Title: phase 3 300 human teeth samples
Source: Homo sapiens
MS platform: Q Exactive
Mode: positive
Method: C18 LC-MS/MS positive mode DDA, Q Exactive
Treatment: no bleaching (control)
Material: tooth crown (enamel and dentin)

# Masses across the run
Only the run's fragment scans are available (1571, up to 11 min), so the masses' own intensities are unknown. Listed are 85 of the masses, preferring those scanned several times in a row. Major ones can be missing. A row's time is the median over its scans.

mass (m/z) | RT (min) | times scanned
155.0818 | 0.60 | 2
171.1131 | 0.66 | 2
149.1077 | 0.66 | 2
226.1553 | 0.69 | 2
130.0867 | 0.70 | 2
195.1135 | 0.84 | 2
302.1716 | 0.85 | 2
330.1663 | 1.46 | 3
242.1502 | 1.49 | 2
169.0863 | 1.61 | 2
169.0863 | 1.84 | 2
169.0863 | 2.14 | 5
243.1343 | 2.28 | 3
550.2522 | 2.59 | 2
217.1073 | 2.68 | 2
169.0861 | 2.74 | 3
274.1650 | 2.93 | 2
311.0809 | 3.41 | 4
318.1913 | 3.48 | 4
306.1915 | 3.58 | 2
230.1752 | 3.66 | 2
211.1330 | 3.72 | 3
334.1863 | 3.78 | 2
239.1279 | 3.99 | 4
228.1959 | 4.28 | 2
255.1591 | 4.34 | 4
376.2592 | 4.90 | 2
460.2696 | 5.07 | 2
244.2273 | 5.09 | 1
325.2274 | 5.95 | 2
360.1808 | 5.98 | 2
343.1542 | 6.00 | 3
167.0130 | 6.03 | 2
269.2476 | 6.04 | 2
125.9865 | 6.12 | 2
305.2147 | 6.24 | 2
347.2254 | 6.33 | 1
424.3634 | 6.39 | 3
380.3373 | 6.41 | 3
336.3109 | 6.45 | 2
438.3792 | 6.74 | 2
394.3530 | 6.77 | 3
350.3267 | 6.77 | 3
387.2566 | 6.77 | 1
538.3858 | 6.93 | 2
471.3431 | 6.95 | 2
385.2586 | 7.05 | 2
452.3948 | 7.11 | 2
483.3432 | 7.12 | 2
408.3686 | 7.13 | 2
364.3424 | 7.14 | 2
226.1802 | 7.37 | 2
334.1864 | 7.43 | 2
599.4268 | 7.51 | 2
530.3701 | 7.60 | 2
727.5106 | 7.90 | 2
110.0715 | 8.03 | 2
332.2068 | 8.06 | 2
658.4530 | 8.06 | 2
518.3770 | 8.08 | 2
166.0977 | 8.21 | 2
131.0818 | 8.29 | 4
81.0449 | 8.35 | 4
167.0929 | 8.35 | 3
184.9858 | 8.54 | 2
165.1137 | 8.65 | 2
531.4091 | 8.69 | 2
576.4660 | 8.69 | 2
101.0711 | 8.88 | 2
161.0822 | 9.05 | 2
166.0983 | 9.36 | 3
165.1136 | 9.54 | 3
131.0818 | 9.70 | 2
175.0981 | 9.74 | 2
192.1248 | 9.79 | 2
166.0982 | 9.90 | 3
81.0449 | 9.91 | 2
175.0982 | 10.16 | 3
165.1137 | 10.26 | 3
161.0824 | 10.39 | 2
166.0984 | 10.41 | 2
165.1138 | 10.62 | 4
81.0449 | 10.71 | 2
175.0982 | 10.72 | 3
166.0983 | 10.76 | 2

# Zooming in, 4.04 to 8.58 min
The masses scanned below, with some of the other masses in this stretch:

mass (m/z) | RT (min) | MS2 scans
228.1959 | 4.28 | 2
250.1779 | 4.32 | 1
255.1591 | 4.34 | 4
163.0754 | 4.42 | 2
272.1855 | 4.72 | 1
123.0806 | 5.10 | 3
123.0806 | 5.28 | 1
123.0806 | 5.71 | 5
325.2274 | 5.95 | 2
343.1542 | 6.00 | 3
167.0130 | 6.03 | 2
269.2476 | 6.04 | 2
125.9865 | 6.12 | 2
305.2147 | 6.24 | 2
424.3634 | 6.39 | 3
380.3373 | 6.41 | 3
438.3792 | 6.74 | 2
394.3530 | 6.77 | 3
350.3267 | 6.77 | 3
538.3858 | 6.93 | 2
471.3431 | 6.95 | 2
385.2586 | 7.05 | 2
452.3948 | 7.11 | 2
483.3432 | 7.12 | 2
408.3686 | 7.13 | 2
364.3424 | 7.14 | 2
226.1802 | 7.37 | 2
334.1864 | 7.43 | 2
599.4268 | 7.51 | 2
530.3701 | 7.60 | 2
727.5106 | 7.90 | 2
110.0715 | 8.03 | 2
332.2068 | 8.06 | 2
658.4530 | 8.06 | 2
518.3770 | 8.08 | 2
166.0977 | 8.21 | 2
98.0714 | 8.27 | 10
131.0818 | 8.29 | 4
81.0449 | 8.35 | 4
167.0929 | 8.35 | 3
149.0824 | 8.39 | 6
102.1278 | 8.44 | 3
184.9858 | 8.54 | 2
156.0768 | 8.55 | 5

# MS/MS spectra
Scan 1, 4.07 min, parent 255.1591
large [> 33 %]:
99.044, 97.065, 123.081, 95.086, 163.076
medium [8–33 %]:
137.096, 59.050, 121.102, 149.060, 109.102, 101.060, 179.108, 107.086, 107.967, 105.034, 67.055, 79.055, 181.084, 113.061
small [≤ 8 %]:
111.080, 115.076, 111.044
Ion C14H23O4+, likely [M+H]+ of C14H22O4; structure open. (p = 0.93).
Annotated peaks:
  m/z 59.050 C3H7O+
  m/z 67.055 C5H7+
  m/z 79.055 C6H7+
  m/z 95.086 C7H11+
  m/z 97.065 C6H9O+
  m/z 99.044 C5H7O2+
  m/z 101.060 C5H9O2+
  m/z 105.034 C7H5O+
  m/z 107.086 C8H11+
  m/z 109.102 C8H13+
  m/z 111.044 C6H7O2+
  m/z 111.080 C7H11O+
  m/z 113.061 C6H9O2+
  m/z 115.076 C6H11O2+
  m/z 121.102 C9H13+
  m/z 123.081 C8H11O+
  m/z 137.096 C9H13O+
  m/z 179.108 C11H15O2+ (loss of C3H8O2)

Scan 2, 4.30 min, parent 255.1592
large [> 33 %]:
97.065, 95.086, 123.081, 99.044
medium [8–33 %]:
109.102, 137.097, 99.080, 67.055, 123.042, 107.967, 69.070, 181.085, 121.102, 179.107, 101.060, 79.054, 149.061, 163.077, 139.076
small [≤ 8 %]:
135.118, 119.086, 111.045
Ion C14H23O4+, likely [M+H]+ of C14H22O4; structure open. (p = 0.93).
Annotated peaks:
  m/z 67.055 C5H7+
  m/z 69.070 C5H9+
  m/z 79.054 C6H7+
  m/z 95.086 C7H11+
  m/z 97.065 C6H9O+
  m/z 99.044 C5H7O2+
  m/z 99.080 C6H11O+
  m/z 101.060 C5H9O2+
  m/z 109.102 C8H13+
  m/z 111.045 C6H7O2+
  m/z 119.086 C9H11+
  m/z 121.102 C9H13+
  m/z 123.081 C8H11O+
  m/z 135.118 C10H15+
  m/z 137.097 C9H13O+
  m/z 139.076 C8H11O2+
  m/z 179.107 C11H15O2+ (loss of C3H8O2)
  m/z 181.085 C10H13O3+ (loss of C4H10O)

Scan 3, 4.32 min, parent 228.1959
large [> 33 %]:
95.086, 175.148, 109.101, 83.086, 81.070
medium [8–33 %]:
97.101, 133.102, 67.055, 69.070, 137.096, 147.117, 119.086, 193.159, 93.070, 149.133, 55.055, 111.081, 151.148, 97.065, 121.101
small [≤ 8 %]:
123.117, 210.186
The ion is C13H26NO2+. (p = 1.00).
Annotated peaks:
  m/z 55.055 C4H7+
  m/z 67.055 C5H7+
  m/z 69.070 C5H9+
  m/z 81.070 C6H9+
  m/z 83.086 C6H11+
  m/z 93.070 C7H9+
  m/z 95.086 C7H11+
  m/z 97.065 C6H9O+
  m/z 97.101 C7H13+
  m/z 109.101 C8H13+
  m/z 111.081 C7H11O+
  m/z 119.086 C9H11+
  m/z 121.101 C9H13+
  m/z 123.117 C9H15+
  m/z 133.102 C10H13+
  m/z 147.117 C11H15+
  m/z 149.133 C11H17+
  m/z 151.148 C11H19+ (loss of C2H7NO2)
  m/z 175.148 C13H19+ (loss of 2 H2O + NH3)
  m/z 193.159 C13H21O+ (loss of H2O + NH3)
  m/z 210.186 C13H24NO+ (loss of H2O)

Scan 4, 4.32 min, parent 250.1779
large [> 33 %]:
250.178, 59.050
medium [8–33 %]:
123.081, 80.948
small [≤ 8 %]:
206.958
Tentatively 13-aminotridec-8-enoic acid, NCCCCC=CCCCCCCC(=O)O or a related isomer (C13H25NO2, [M+Na]+). (p = 0.62). Likely class: Fatty Acyls. Another ion of the same compound would help confirm this.
Annotated peaks:
  m/z 59.050 C3H7O+
  m/z 123.081 C8H11O+
  m/z 250.178 precursor

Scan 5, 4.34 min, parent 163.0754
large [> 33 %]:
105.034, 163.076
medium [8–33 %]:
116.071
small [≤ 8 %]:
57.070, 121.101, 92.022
Ion C10H11O2+, likely [M+H]+ of C10H10O2; structure open. (p = 0.91).
Structure candidates for C10H10O2 [M+H]+, most likely first:
  1-hexa-1,3,5-triynoxybutan-2-ol, C#CC#CC#COCC(O)CC 0.28
  3-methyl-2,4-benzodioxepine, CC1OC=c2ccccc2=CO1 0.12
  Allyl benzoate, C=CCOC(=O)c1ccccc1 0.11
  other 0.49
Annotated peaks:
  m/z 105.034 C7H5O+ (loss of C3H6O)
  m/z 163.076 precursor

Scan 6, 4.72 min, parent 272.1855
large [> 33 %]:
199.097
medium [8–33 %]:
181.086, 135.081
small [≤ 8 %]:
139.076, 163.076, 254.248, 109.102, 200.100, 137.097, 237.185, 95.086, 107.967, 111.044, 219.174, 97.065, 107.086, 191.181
Ion C14H26NO4+, likely [M+NH4]+ of C14H22O4; structure open. (p = 0.95).
Annotated peaks:
  m/z 109.102 C8H13+
  m/z 135.081 C9H11O+
  m/z 137.097 C9H13O+
  m/z 139.076 C8H11O2+
  m/z 199.097 C10H15O4+ (loss of C4H11N)

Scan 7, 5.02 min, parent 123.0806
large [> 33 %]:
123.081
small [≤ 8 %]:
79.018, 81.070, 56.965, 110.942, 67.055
Ion C8H11O+, likely [M+H]+ of C8H10O; structure open. (p = 0.93).
Structure candidates for C8H10O [M+H]+, most likely first:
  4-Methylbenzyl alcohol, Cc1ccc(CO)cc1 0.32
  Benzyl methyl ether, COCc1ccccc1 0.04
  3-methylbenzyl alcohol, Cc1cccc(CO)c1 0.04
  other 0.60
Annotated peaks:
  m/z 67.055 C5H7+ (loss of C3H4O)
  m/z 79.018 C5H3O+ (loss of C3H8)
  m/z 81.070 C6H9+ (loss of C2H2O)
  m/z 123.081 precursor

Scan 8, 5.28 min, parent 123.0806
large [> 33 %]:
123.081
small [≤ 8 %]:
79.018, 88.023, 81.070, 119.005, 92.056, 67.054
The ion is C8H11O+. May be an in-source fragment. (p = 0.99).
Annotated peaks:
  m/z 67.054 C5H7+ (loss of C3H4O)
  m/z 79.018 C5H3O+ (loss of C3H8)
  m/z 81.070 C6H9+ (loss of C2H2O)
  m/z 123.081 precursor

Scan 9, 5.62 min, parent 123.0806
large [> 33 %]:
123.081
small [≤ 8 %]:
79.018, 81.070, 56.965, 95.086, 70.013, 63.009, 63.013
The ion is C8H11O+. (p = 0.99).
Structure candidates for C8H10O [M+H]+, most likely first:
  6-methylbicyclo[2.2.1]hept-5-en-2-one, CC1=CC2CC(=O)C1C2 0.11
  3-methylbicyclo[2.2.1]hept-5-en-2-one, CC1C(=O)C2C=CC1C2 0.06
  5-methylidenebicyclo[2.2.1]heptan-2-one, C=C1CC2CC1CC2=O 0.05
  other 0.78
Annotated peaks:
  m/z 79.018 C5H3O+ (loss of C3H8)
  m/z 81.070 C6H9+ (loss of C2H2O)
  m/z 95.086 C7H11+ (loss of CO)
  m/z 123.081 precursor

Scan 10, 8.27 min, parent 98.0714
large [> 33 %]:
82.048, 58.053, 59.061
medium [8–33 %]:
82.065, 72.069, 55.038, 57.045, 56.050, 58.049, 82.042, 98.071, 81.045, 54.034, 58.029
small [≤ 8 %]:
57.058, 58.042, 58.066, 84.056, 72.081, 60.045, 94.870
The ion is C4H8N3+. Much of the strong signal is not assigned to this ion.

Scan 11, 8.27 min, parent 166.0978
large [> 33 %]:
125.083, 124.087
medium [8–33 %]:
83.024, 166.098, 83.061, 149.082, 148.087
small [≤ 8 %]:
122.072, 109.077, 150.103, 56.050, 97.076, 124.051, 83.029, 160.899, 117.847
Ion C8H12N3O+, likely [M+H]+ of C8H11N3O; structure open. (p = 0.87).
Structure candidates for C8H11N3O [M+H]+, most likely first:
  N-(2,5-dimethylpyrimidin-4-yl)acetamide, CC(=O)Nc1nc(C)ncc1C (in silico) 0.09
  CC(=O)Nc1cnc(C)nc1C (in silico) 0.04
  CC(=O)Nc1nc(C)cnc1C (in silico) 0.04
  other 0.83
Annotated peaks:
  m/z 56.050 C3H6N+
  m/z 83.024 C3H3N2O+ (loss of C5H9N)
  m/z 83.061 C4H7N2+ (loss of C4H5NO)
  m/z 97.076 C5H9N2+ (loss of C3H3NO)
  m/z 109.077 C6H9N2+ (loss of C2H3NO)
  m/z 122.072 C6H8N3+ (loss of C2H4O)
  m/z 124.087 C6H10N3+ (loss of C2H2O)
  m/z 148.087 C8H10N3+ (loss of H2O)
  m/z 166.098 precursor

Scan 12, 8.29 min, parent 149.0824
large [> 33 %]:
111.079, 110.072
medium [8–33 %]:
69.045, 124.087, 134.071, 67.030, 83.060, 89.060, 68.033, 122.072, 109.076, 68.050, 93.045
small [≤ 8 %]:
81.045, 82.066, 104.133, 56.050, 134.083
Tentative composition C7H9N4+. (p = 0.90).
Annotated peaks:
  m/z 56.050 C3H6N+ (loss of C4H3N3)
  m/z 67.030 C3H3N2+ (loss of C4H6N2)
  m/z 68.050 C4H6N+ (loss of C3H3N3)
  m/z 69.045 C3H5N2+ (loss of C4H4N2)
  m/z 81.045 C4H5N2+ (loss of C3H4N2)
  m/z 82.066 C5H8N+ (loss of C2HN3)
  m/z 83.060 C4H7N2+ (loss of C3H2N2)
  m/z 93.045 C5H5N2+ (loss of C2H4N2)
  m/z 109.076 C6H9N2+ (loss of CN2)
  m/z 110.072 C5H8N3+ (loss of C2HN)
  m/z 122.072 C6H8N3+ (loss of HCN)

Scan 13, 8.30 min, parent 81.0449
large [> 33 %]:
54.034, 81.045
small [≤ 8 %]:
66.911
Tentative composition C4H5N2+. May be an in-source fragment. (p = 0.72).
Annotated peaks:
  m/z 54.034 C3H4N+ (loss of HCN)
  m/z 81.045 precursor

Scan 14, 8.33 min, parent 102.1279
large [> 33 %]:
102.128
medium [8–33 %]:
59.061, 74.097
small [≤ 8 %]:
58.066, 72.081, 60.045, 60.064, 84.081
The ion is C6H16N+.

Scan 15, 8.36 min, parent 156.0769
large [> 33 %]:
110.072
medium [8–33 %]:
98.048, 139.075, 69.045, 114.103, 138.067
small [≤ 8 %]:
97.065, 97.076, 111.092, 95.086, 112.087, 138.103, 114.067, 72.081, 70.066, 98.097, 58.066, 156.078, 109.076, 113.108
Likely histidine, NC(Cc1c[nH]cn1)C(=O)O (C6H9N3O2, [M+H]+). (p = 0.78).
Structure candidates for C6H9N3O2 [M+H]+, most likely first:
  histidine, NC(Cc1c[nH]cn1)C(=O)O 0.78
  other 0.22
Annotated peaks:
  m/z 69.045 C3H5N2+ (loss of C3H5NO2)
  m/z 97.076 C5H9N2+ (loss of CHNO2)
  m/z 110.072 C5H8N3+ histidine immonium
  m/z 112.087 C5H10N3+ (loss of CO2)
  m/z 114.067 C4H8N3O+ (loss of C2H2O)
  m/z 138.067 C6H8N3O+ (loss of H2O)
  m/z 139.075 C6H9N3O+•
  m/z 156.078 precursor

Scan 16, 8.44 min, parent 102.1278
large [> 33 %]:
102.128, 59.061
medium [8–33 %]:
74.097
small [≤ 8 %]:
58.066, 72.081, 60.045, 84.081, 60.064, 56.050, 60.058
The ion is C6H16N+.

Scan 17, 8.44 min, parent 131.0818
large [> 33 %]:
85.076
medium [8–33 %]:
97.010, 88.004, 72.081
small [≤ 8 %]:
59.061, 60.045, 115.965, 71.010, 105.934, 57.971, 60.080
Ion C5H11N2O2+, likely [M+H]+ of C5H10N2O2; structure open. (p = 0.83).
Structure candidates for C5H10N2O2 [M+H]+, most likely first:
  O=C(O)C1CCCNN1 0.20
  1-amino-l-proline, NN1CCCC1C(=O)O 0.06
  piperazine-2-carboxylic acid, O=C(O)C1CNCCN1 0.05
  other 0.69
Annotated peaks:
  m/z 59.061 C2H7N2+ (loss of C3H4O2)
  m/z 60.045 C2H6NO+ (loss of C3H5NO)
  m/z 72.081 C4H10N+ (loss of CHNO2)
  m/z 85.076 C4H9N2+ (loss of CH2O2)

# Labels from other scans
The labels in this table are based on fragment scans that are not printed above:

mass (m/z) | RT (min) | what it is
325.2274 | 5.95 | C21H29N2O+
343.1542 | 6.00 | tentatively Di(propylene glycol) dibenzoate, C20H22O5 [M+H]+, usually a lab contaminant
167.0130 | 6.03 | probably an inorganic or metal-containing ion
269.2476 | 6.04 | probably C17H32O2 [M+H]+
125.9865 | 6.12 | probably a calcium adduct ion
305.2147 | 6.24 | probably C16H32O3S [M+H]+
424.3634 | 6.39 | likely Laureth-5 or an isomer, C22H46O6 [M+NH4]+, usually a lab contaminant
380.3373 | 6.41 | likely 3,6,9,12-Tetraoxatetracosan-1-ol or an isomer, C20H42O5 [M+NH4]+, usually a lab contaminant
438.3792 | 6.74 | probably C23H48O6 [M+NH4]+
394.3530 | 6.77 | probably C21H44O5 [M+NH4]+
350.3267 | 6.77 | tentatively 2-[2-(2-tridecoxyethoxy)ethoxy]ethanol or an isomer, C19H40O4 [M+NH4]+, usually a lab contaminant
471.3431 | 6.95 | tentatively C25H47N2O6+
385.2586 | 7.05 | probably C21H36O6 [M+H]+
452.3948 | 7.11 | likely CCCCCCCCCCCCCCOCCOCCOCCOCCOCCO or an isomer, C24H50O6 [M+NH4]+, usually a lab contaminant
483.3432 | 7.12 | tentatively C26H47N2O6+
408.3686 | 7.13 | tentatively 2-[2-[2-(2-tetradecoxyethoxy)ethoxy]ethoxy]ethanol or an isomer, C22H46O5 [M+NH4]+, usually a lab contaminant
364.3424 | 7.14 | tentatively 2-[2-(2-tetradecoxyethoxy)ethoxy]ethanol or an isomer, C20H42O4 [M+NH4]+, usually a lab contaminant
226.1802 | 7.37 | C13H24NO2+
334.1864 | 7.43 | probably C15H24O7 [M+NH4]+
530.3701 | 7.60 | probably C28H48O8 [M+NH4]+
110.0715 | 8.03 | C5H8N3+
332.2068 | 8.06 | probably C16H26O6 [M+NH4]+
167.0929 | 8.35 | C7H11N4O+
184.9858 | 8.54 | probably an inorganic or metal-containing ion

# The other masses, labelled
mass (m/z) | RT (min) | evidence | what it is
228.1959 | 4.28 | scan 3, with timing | probably [M+H]+ of the molecule that gives 250.1779 (tentatively 13-aminotridec-8-enoic acid or an isomer)
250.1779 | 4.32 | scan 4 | tentatively 13-aminotridec-8-enoic acid or an isomer, C13H25NO2 [M+Na]+
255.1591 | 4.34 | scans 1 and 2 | probably C14H22O4 [M+H]+
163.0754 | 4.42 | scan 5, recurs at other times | probably C10H10O2 [M+H]+ (perhaps background, or a peak's tail)
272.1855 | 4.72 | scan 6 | probably C14H22O4 [M+NH4]+
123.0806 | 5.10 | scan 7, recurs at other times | probably C8H10O [M+H]+ (perhaps background, or a peak's tail)
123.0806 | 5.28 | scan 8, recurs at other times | C8H11O+ (perhaps background, or a peak's tail)
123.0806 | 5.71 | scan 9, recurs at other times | C8H11O+ (perhaps background, or a peak's tail)
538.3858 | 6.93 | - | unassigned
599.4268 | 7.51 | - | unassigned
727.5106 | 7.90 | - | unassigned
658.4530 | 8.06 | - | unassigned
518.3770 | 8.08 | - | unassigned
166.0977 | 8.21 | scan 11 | probably C8H11N3O [M+H]+
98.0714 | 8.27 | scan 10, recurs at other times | probably C4H8N3+ (the spectrum may be mixed) (perhaps background, or a peak's tail)
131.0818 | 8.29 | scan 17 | probably C5H10N2O2 [M+H]+
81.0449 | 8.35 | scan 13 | tentatively C4H5N2+
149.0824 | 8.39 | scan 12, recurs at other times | tentatively C7H9N4+ (perhaps background, or a peak's tail)
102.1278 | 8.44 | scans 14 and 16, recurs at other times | probably C6H16N+ (perhaps background, or a peak's tail)
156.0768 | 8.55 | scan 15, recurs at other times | likely histidine, C6H9N3O2 [M+H]+ (perhaps background, or a peak's tail)

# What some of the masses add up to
- At 4.32 min, 2 masses probably come from one molecule, tentatively 13-aminotridec-8-enoic acid or an isomer (C13H25NO2): 250.1779 [M+Na]+ and 228.1959 [M+H]+.